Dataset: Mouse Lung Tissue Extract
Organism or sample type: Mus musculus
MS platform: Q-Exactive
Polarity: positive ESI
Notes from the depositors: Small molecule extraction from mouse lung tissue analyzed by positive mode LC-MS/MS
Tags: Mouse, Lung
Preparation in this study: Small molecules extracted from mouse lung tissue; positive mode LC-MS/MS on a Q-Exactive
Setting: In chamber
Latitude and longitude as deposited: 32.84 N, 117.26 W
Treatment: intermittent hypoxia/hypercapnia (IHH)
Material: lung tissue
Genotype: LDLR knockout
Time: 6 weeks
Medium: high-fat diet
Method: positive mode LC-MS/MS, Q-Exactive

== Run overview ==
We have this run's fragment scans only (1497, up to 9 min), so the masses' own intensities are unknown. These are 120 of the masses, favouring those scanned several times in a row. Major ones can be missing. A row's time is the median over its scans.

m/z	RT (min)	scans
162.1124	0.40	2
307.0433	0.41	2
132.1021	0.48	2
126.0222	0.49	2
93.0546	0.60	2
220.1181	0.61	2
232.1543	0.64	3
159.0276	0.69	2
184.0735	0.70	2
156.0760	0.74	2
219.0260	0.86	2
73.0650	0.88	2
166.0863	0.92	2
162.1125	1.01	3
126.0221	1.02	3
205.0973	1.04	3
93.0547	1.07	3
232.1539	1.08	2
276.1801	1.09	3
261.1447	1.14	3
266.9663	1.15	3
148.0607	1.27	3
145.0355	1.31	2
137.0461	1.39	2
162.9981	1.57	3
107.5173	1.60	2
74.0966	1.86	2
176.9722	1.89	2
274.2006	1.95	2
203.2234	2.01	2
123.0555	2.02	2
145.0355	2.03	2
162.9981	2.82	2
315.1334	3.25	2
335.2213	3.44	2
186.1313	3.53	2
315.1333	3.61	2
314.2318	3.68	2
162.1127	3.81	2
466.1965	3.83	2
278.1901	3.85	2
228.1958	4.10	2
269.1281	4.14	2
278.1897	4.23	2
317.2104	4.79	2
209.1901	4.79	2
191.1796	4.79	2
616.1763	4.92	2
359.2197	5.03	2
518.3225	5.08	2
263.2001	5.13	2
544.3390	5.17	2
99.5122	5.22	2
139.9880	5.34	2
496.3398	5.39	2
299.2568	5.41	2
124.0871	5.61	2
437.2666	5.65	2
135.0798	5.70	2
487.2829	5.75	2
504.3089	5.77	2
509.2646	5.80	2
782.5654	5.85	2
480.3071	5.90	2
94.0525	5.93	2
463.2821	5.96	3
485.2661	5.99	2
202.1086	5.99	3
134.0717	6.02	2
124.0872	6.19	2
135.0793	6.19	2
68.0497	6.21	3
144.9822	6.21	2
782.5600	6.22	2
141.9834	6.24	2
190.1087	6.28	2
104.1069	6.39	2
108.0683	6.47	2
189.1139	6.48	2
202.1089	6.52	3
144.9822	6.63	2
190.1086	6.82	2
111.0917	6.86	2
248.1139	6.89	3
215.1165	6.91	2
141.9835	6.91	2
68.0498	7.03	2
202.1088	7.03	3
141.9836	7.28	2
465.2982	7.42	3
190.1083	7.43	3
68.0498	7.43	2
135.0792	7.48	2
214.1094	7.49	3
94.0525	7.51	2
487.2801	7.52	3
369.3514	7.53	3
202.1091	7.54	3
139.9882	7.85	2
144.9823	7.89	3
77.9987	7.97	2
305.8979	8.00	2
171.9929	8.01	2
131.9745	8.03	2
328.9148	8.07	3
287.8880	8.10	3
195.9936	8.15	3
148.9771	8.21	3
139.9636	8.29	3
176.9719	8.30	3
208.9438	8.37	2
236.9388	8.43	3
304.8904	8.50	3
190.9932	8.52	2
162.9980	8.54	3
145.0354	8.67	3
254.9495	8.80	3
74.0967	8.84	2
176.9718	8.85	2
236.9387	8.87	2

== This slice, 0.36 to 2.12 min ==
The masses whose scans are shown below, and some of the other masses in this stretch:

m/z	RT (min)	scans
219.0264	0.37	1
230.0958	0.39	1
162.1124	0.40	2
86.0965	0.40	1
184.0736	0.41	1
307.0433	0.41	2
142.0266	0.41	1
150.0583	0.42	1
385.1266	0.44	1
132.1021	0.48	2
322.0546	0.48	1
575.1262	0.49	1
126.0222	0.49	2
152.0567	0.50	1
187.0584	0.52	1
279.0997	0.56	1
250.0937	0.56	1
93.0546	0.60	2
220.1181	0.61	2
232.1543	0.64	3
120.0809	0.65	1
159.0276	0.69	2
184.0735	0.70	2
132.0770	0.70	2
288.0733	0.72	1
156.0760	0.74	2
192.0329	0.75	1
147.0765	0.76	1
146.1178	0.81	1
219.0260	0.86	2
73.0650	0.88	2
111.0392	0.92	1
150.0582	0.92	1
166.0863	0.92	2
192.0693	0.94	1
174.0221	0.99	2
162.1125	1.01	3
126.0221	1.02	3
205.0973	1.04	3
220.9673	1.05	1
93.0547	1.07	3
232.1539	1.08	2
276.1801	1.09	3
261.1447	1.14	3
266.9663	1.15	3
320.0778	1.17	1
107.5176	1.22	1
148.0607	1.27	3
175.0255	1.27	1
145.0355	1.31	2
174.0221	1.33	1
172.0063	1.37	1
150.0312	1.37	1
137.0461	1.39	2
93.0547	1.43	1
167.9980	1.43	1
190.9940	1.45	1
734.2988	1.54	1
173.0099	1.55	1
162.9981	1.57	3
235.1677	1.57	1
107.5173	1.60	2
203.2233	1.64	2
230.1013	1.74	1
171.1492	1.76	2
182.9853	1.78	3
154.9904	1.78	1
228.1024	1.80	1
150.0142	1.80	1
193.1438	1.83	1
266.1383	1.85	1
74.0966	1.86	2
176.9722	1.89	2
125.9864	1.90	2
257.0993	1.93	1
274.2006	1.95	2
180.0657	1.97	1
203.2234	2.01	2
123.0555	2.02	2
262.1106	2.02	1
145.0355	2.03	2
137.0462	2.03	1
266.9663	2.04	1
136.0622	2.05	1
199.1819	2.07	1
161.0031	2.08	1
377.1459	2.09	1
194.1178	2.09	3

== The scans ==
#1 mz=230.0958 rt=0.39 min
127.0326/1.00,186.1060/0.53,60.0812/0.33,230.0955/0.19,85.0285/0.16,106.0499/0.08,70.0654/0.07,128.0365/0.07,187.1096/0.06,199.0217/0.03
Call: [M+H]+ of C9H15N3O2S. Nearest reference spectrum Ergothioneine, c1(=S)[nH]cc(CC(C(=O)[O-])[N+](C)(C)C)[nH]1; the fit is partial, so an isomer is as likely. Belongs to Organic acids and derivatives > Carboxylic acids and derivatives.
Assigned peaks: 60.0812: C3H10N+; 127.0326: C5H7N2S+; 186.1060: C8H16N3S+ loss of CO2; 230.0955: precursor

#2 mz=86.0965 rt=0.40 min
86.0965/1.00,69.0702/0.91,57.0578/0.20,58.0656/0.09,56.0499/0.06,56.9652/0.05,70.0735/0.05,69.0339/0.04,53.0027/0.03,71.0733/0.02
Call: Ion formula C5H12N+; adduct and structure open. Estimated probability 1.00.
Assigned peaks: 56.0499: C3H6N+ loss of C2H6; 58.0656: C3H8N+ loss of C2H4; 69.0702: C5H9+ loss of NH3; 86.0965: precursor

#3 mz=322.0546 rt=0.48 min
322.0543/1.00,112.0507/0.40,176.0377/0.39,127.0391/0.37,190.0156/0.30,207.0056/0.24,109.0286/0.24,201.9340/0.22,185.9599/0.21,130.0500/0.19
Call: Low-mass fragments fit 130.0500 C5H8NO3+.

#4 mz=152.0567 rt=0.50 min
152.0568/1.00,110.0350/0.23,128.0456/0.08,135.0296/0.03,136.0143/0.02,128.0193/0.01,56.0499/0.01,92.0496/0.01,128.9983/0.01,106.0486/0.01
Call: Ion formula C5H6N5O+; adduct and structure open. Estimated probability 1.00. Class: Imidazopyrimidines.
Assigned peaks: 56.0499: C3H6N+ loss of C2N4O; 110.0350: C4H4N3O+ loss of CH2N2; 135.0296: C5H3N4O+ loss of NH3; 152.0568: precursor

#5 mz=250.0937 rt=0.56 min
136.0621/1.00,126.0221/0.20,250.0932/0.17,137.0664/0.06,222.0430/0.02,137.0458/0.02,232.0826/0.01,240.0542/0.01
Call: Ion formula C10H12N5O3+; adduct and structure open. Estimated probability 1.00.
Assigned peaks: 136.0621: C5H6N5+; 250.0932: precursor

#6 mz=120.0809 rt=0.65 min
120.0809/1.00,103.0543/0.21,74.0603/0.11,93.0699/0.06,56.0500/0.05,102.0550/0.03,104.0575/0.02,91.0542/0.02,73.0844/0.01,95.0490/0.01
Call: Ion formula C8H10N+; adduct and structure open. Estimated probability 1.00.
Assigned peaks: 56.0500: C3H6N+ loss of C5H4; 91.0542: C7H7+ loss of CH3N; 93.0699: C7H9+ loss of HCN; 103.0543: C8H7+ loss of NH3; 120.0809: precursor

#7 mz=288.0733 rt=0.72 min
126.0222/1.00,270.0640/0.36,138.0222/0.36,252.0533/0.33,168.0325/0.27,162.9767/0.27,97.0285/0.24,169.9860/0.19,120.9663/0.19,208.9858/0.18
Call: Likely formula C8H17NO8S ([M+H]+, ion C8H18NO8S+). Estimated probability 0.93.
Assigned peaks: 97.0285: C5H5O2+; 126.0222: C2H8NO3S+; 138.0222: C3H8NO3S+; 168.0325: C4H10NO4S+; 252.0533: C8H14NO6S+ loss of 2 H2O; 270.0640: C8H16NO7S+ loss of H2O
Structure candidates for C8H17NO8S [M+H]+, most likely first: O=C(CNCCS(=O)(=O)O)C(O)C(O)C(O)CO 24%; O=CC(NCCS(=O)(=O)O)C(O)C(O)C(O)CO (in silico) 12%; something else 64%

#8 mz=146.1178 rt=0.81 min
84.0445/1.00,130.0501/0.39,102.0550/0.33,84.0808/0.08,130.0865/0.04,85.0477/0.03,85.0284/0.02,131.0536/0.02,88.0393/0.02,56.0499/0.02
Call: Ion formula C7H16NO2+; adduct and structure open. Estimated probability 1.00.
Assigned peaks: 84.0445: C4H6NO+; 84.0808: C5H10N+ loss of C2H6O2; 102.0550: C4H8NO2+ loss of C3H8

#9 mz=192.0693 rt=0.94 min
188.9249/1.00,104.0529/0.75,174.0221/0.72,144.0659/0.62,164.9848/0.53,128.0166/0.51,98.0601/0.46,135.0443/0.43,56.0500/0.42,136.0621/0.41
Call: [M+H]+ of N-acetyl-dl-methionine (C7H13NO3S); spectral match. CSCCC(NC(C)=O)C(=O)O.
Assigned peaks: 56.0500: C3H6N+; 98.0601: C5H8NO+ loss of C2H6O2S; 104.0529: C4H10NS+ loss of C3H4O3; 128.0166: C5H6NOS+; 144.0659: C6H10NO3+ loss of CH4S

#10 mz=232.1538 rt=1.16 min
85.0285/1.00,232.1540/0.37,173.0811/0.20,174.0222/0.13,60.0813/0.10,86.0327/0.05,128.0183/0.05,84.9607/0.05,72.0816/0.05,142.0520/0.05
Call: Fragments are those of a acylcarnitine. Mass fits CAR 4:0, C11H21NO4, as [M+H]+. The spectrum gives chain length, not branching or attachment site.
Assigned peaks: 60.0813: C3H10N+; 72.0816: C4H10N+; 85.0285: C4H5O2+; 173.0811: C8H13O4+ loss of C3H9N; 232.1540: precursor

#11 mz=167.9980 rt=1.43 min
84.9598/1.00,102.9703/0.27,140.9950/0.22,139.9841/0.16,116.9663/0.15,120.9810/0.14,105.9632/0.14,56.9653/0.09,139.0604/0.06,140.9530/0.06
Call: Reads as inorganic or metal-containing ion. Estimated probability 0.80.

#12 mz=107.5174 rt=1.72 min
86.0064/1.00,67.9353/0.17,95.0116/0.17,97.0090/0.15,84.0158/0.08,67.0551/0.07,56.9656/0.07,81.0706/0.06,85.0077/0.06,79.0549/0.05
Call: No confident match or formula.

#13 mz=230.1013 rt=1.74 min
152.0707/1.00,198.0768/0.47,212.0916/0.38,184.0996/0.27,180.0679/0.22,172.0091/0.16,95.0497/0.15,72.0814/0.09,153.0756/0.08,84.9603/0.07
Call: Likely formula C10H15NO5 ([M+H]+, ion C10H16NO5+). Estimated probability 0.98.
Assigned peaks: 72.0814: C4H10N+; 95.0497: C6H7O+; 152.0707: C8H10NO2+ loss of C2H6O3; 198.0768: C9H12NO4+ loss of CH4O; 212.0916: C10H14NO4+ loss of H2O

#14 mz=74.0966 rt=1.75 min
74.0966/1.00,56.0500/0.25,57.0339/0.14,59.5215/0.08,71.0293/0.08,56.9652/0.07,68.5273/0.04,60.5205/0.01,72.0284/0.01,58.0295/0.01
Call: Tentative composition C4H12N+.

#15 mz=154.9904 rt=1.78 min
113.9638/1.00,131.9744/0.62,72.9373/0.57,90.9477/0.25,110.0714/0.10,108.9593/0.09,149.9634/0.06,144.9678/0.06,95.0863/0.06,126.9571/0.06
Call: Reads as inorganic or metal-containing ion. Estimated probability 0.80.

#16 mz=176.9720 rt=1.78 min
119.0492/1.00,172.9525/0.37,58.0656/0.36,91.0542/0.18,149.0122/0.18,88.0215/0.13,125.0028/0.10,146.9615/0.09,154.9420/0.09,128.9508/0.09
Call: Unknown.

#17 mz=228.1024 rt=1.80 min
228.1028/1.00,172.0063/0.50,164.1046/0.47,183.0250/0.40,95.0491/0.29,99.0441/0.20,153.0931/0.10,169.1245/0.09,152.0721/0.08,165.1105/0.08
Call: Reads as metal adduct ion. Estimated probability 0.64.

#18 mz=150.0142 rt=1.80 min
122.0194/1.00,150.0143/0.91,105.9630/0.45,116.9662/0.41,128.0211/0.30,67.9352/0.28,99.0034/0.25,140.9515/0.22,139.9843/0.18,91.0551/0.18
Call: Mass differences fit CO to 122.0194.

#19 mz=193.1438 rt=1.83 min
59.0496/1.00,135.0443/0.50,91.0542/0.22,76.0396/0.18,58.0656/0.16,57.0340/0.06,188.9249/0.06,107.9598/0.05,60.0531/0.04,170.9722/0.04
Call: Likely formula C9H20O4 ([M+H]+, ion C9H21O4+). Estimated probability 0.76. Class: Organooxygen compounds.
Assigned peaks: 57.0340: C3H5O+; 59.0496: C3H7O+; 91.0542: C7H7+
Structure candidates for C9H20O4 [M+H]+, most likely first: 2-[2-(2-hydroxypropoxy)propoxy]propan-1-ol, CC(O)COC(C)COC(C)CO 11%; 2-[2-(3-hydroxypropoxy)propoxy]propan-1-ol, CC(CO)OCC(C)OCCCO 4%; something else 85%

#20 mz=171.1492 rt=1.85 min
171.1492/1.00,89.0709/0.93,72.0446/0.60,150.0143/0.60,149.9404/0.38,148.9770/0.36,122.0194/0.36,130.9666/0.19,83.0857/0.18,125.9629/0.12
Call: Ion formula C9H19N2O+; adduct and structure open. This scan alone may not settle the call.

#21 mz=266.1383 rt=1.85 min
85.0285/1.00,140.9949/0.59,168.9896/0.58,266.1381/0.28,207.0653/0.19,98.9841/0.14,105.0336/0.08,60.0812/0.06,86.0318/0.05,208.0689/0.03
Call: Ion formula C14H20NO4+; adduct and structure open.

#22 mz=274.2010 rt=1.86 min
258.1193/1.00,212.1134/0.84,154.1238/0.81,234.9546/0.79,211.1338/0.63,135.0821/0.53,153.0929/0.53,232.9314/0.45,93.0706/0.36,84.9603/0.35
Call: Tentative composition C14H28NO4+. This spectrum alone may not be enough to confirm it. Some main peaks are unassigned, so the spectrum may be mixed.

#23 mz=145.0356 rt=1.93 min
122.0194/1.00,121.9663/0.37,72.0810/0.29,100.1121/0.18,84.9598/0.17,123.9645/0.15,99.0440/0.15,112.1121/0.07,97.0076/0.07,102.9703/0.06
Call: Unassigned.

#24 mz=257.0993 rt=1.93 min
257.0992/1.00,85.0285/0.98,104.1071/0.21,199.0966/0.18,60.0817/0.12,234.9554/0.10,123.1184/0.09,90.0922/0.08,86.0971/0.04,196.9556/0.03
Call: Likely formula C10H18O6 ([M+Na]+, ion C10H18NaO6+). This ion alone may not settle the call. Estimated probability 0.93.
Assigned peaks: 85.0285: C4H5O2+; 199.0966: C10H15O4+; 257.0992: precursor

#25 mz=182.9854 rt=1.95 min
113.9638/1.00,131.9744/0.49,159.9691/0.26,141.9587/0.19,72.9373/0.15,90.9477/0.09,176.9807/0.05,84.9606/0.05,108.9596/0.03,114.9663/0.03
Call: Reads as inorganic or metal-containing ion. Estimated probability 0.80.

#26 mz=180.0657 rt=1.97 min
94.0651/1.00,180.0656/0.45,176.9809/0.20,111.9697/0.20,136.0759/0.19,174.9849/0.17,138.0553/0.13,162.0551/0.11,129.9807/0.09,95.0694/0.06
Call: [M+H]+ of C9H9NO3, probably 4-Acetamidobenzoic acid, CC(=O)Nc1ccc(C(=O)O)cc1. Estimated probability 0.89. Class: Benzene and substituted derivatives. This scan alone may not settle the call.
Assigned peaks: 94.0651: C6H8N+ loss of C3H2O3; 136.0759: C8H10NO+ loss of CO2; 138.0553: C7H8NO2+ loss of C2H2O; 162.0551: C9H8NO2+ loss of H2O; 180.0656: precursor
Structure candidates for C9H9NO3 [M+H]+, most likely first: 4-Acetamidobenzoic acid, CC(=O)Nc1ccc(C(=O)O)cc1 89%; something else 11%

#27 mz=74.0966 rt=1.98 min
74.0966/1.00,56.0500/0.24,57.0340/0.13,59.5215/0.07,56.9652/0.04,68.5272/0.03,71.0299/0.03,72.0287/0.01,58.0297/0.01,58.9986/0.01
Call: Tentative composition C4H12N+.

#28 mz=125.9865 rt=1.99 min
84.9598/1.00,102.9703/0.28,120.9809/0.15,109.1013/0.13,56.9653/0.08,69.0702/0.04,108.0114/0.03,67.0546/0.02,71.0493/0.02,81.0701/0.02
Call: Reads as calcium adduct ion (CaC3H4NO2+). Estimated probability 0.79.

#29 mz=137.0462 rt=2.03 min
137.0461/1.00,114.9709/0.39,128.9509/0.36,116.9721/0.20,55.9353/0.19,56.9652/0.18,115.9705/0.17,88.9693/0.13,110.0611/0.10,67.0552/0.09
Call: Tentative composition C5H5N4O+. Some main peaks are unassigned, so the spectrum may be mixed.

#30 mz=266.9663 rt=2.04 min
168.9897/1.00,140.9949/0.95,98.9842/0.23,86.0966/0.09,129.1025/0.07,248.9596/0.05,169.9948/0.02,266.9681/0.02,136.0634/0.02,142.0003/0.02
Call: Likely formula C3H8O10P2 ([M+H]+, ion C3H9O10P2+). Estimated probability 0.95.
Assigned peaks: 98.9842: H4O4P+; 140.9949: C2H6O5P+; 168.9897: C3H6O6P+ loss of H3PO4; 266.9681: precursor
Structure candidates for C3H8O10P2 [M+H]+, most likely first: 1,3-Bisphosphoglyceric acid, O=C(OP(=O)(O)O)C(O)COP(=O)(O)O 50%; 2,3-Bisphosphoglyceric acid, O=C(O)C(COP(=O)(O)O)OP(=O)(O)O 23%; phosphono 3-hydroxy-2-phosphonooxypropanoate, O=C(OP(=O)(O)O)C(CO)OP(=O)(O)O 8%; something else 19%

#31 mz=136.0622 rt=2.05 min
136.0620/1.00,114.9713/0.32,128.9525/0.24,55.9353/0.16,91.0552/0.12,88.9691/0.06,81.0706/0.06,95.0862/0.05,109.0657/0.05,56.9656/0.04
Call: Tentative composition C5H6N5+.

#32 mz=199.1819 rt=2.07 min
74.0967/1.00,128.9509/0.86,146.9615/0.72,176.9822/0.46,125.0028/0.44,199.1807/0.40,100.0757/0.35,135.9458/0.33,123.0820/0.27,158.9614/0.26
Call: Likely formula C11H22N2O ([M+H]+, ion C11H23N2O+). Some main peaks are unassigned, so the spectrum may be mixed.

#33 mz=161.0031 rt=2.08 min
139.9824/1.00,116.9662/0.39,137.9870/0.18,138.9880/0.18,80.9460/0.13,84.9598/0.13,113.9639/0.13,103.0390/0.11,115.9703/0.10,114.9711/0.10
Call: Reads as inorganic or metal-containing ion. Estimated probability 0.80.

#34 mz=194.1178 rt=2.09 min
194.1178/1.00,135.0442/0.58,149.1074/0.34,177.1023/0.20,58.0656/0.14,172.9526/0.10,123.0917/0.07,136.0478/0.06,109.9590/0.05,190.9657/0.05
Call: Ion formula C11H16NO2+; adduct and structure open. This scan alone may not settle the call.

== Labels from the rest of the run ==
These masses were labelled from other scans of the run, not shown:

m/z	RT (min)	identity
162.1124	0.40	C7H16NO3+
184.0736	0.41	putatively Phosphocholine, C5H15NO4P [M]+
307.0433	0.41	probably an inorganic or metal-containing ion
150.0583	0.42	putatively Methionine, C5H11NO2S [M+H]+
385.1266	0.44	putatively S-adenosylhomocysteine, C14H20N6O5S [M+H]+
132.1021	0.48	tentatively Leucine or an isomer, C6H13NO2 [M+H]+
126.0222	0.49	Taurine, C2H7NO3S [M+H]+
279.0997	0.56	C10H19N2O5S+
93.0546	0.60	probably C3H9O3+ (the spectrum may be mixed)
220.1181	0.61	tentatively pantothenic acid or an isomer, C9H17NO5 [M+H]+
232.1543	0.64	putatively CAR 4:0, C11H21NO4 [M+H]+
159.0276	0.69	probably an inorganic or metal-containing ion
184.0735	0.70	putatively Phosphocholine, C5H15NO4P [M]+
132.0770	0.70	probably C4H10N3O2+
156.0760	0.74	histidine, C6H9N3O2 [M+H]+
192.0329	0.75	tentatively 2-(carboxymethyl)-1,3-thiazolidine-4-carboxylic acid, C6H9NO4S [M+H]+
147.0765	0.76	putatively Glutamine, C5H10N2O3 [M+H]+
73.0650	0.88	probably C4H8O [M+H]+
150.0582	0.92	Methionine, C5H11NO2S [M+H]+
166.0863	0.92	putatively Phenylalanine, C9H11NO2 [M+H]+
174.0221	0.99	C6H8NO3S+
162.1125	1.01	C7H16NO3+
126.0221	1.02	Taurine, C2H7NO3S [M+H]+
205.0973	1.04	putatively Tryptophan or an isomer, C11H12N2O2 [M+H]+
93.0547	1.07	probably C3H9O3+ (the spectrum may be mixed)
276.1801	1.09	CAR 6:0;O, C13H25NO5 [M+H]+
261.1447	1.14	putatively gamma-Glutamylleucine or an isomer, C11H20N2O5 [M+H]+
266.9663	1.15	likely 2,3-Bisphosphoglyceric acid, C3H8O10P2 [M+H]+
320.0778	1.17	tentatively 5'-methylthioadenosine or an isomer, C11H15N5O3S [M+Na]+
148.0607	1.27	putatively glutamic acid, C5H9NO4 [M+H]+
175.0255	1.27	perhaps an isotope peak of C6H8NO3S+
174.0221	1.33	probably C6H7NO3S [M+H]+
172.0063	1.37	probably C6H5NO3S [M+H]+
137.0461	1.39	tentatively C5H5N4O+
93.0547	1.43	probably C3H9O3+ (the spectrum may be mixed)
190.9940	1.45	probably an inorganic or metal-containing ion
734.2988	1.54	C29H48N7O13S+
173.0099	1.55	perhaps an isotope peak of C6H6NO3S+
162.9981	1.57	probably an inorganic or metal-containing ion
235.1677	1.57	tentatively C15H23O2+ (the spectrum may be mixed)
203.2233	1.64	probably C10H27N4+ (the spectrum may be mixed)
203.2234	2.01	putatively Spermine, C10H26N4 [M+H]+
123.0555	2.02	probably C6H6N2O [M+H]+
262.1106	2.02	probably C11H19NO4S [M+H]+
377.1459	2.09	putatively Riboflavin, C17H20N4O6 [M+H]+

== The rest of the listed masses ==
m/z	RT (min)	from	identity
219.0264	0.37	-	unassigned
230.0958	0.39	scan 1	tentatively Ergothioneine or an isomer, C9H15N3O2S [M+H]+
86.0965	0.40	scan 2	C5H12N+
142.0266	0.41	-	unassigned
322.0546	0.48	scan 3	unassigned
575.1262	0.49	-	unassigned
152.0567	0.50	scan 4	C5H6N5O+
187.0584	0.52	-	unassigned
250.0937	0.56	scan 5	C10H12N5O3+
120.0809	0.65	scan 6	C8H10N+
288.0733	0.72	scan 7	probably C8H17NO8S [M+H]+
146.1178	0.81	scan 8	C7H16NO2+
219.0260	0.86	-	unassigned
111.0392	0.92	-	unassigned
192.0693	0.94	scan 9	putatively N-acetyl-dl-methionine, C7H13NO3S [M+H]+
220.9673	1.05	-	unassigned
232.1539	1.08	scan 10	CAR 4:0, C11H21NO4 [M+H]+
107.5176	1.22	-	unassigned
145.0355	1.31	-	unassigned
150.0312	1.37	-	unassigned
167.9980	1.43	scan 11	probably an inorganic or metal-containing ion
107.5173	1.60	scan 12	unassigned
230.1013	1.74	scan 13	probably C10H15NO5 [M+H]+
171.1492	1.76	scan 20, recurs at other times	probably C9H19N2O+ (perhaps background, or a peak's tail)
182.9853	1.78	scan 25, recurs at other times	probably an inorganic or metal-containing ion (perhaps background, or a peak's tail)
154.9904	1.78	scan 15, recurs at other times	probably an inorganic or metal-containing ion (perhaps background, or a peak's tail)
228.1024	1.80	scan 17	probably a metal adduct ion
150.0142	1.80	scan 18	unassigned
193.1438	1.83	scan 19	probably C9H20O4 [M+H]+
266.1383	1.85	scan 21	probably C14H20NO4+
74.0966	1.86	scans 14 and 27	tentatively C4H12N+
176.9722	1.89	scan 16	unassigned
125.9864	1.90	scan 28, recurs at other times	probably a calcium adduct ion (perhaps background, or a peak's tail)
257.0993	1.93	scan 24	probably C10H18O6 [M+Na]+
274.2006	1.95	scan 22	tentatively C14H28NO4+ (the spectrum may be mixed)
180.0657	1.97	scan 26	likely 4-Acetamidobenzoic acid, C9H9NO3 [M+H]+
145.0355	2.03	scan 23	unassigned
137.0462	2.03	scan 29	tentatively C5H5N4O+ (the spectrum may be mixed)
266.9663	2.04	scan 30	probably C3H8O10P2 [M+H]+
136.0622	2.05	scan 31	tentatively C5H6N5+
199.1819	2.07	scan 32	probably C11H22N2O [M+H]+ (the spectrum may be mixed)
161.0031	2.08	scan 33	probably an inorganic or metal-containing ion
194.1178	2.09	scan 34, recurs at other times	probably C11H16NO2+ (perhaps background, or a peak's tail)